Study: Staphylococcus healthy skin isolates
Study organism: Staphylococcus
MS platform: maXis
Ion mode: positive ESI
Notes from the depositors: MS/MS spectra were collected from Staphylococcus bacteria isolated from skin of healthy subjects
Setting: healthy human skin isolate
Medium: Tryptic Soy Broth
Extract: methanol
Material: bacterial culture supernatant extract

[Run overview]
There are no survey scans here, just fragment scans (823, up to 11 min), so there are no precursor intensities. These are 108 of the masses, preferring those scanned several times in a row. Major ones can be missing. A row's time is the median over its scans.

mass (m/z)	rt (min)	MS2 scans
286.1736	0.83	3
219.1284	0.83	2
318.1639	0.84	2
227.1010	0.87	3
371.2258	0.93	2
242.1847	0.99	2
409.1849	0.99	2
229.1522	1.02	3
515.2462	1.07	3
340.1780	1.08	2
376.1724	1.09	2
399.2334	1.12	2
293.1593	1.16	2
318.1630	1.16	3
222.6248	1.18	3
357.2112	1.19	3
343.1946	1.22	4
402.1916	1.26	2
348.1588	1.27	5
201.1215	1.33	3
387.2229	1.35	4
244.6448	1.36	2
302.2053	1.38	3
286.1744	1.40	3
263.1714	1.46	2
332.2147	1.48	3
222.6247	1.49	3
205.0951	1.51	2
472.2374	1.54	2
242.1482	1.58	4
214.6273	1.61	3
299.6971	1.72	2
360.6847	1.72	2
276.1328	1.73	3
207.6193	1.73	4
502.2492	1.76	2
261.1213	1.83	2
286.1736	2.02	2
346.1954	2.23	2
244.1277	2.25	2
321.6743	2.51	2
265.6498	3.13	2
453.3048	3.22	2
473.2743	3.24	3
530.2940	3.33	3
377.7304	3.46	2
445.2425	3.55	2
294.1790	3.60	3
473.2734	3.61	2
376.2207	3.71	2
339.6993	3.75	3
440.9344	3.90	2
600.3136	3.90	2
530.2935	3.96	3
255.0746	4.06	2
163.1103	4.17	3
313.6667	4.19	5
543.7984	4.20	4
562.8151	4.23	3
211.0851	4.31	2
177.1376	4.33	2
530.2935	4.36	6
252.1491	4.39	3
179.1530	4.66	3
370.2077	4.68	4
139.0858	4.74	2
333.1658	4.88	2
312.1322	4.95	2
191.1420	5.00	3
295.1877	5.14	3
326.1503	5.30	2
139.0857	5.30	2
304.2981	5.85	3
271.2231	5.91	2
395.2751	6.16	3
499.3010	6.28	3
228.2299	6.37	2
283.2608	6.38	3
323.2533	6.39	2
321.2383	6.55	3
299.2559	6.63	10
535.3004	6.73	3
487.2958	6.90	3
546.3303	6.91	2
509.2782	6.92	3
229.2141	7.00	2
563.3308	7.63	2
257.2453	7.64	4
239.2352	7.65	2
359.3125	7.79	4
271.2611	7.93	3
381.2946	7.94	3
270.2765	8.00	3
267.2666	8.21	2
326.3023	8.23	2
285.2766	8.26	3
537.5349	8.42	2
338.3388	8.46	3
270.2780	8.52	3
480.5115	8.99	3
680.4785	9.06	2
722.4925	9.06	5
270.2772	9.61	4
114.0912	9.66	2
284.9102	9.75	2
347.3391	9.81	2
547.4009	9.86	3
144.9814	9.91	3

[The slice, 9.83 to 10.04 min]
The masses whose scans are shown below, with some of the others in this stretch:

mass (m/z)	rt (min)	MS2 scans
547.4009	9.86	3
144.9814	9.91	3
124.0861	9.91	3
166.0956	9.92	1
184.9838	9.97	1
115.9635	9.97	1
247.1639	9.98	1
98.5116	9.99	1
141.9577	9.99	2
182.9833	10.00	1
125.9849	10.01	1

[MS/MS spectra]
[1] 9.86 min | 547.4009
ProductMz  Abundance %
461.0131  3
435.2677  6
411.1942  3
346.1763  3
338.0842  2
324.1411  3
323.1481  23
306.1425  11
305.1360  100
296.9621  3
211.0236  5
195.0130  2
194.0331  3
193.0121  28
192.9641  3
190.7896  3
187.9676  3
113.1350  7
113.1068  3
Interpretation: Likely formula C33H54O6 ([M+H]+, ion C33H55O6+). This scan alone may not settle the call. Confidence 0.91.
Peaks:
323.1481 C17H23O6+
305.1360 C17H21O5+
211.0236 C9H7O6+
193.0121 C9H5O5+
Possible structures for C33H54O6 [M+H]+ (probability):
Tris(2-ethylhexyl)trimellitate, CCCCC(CC)COC(=O)c1ccc(C(=O)OCC(CC)CCCC)c(C(=O)OCC(CC)CCCC)c1: 0.28
tris(2-methylheptyl) benzene-1,2,4-tricarboxylate, CCCCCC(C)COC(=O)c1ccc(C(=O)OCC(C)CCCCC)c(C(=O)OCC(C)CCCCC)c1: 0.16
trioctyl benzene-1,2,4-tricarboxylate, CCCCCCCCOC(=O)c1ccc(C(=O)OCCCCCCCC)c(C(=O)OCCCCCCCC)c1: 0.08
something else: 0.48

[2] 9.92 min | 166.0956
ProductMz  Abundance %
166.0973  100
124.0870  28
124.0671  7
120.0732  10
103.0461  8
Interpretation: Likely formula C8H11N3O ([M+H]+, ion C8H12N3O+). This scan alone may not settle the call. Confidence 0.90.
Peaks:
166.0973 precursor
124.0870 C6H10N3+ loss of C2H2O
Possible structures for C8H11N3O [M+H]+ (probability):
N-(4,6-dimethylpyrimidin-2-yl)acetamide, CC(=O)Nc1nc(C)cc(C)n1: 0.07
CC(=O)Nc1cnc(C)nc1C (in silico): 0.03
something else: 0.90

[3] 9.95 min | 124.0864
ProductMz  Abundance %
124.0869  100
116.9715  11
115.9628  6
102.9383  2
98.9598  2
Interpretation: Best ion formula, uncertain: C6H10N3+.

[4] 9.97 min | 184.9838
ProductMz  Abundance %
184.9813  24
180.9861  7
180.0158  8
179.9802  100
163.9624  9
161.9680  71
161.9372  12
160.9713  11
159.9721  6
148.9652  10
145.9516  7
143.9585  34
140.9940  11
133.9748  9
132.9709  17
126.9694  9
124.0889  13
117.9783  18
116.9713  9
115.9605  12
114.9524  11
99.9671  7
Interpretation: Reads as inorganic or metal-containing ion. Confidence 0.80.

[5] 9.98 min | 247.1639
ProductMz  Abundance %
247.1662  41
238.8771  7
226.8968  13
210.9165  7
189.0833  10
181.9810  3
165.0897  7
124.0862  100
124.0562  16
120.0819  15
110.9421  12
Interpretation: The ion is C12H19N6+. This scan alone may not settle the call. Confidence 0.97.
Peaks:
247.1662 precursor
165.0897 C6H9N6+ loss of C6H10
124.0862 C6H10N3+
120.0819 C8H10N+

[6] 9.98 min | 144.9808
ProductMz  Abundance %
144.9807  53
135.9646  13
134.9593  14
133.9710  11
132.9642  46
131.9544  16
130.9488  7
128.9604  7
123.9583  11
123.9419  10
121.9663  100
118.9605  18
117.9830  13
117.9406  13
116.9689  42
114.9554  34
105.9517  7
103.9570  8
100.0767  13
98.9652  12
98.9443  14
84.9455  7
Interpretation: Best ion formula, uncertain: C2H7ClO3P+. This scan alone may not settle the call. Some main peaks are unassigned, so the spectrum may be mixed.

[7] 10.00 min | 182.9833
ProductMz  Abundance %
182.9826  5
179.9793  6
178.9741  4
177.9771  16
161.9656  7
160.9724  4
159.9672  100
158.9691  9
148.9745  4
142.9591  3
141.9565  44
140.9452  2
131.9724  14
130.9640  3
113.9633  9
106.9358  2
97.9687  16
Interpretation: Reads as inorganic or metal-containing ion. Confidence 0.80.

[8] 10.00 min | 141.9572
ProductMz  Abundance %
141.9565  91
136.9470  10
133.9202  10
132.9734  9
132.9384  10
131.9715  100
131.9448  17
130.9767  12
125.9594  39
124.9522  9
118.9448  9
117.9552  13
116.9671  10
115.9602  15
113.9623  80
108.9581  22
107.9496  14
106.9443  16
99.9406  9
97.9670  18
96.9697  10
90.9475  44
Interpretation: Reads as inorganic or metal-containing ion. This scan alone may not settle the call. Confidence 0.78.

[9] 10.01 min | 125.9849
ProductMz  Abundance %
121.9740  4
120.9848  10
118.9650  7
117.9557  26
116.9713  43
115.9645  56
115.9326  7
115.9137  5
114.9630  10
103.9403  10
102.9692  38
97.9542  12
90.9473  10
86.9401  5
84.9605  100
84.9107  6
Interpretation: Reads as inorganic or metal-containing ion. Confidence 0.80.

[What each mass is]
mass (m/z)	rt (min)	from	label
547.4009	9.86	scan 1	probably C33H54O6 [M+H]+
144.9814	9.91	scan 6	tentatively C2H7ClO3P+ (the spectrum may be mixed)
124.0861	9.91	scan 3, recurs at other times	tentatively C6H10N3+ (perhaps background, or a peak's tail)
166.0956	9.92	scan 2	probably C8H11N3O [M+H]+
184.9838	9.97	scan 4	probably an inorganic or metal-containing ion
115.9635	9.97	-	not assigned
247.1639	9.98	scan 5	probably C12H19N6+
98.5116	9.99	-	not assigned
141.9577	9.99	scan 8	probably an inorganic or metal-containing ion
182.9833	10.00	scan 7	probably an inorganic or metal-containing ion
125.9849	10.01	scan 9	probably an inorganic or metal-containing ion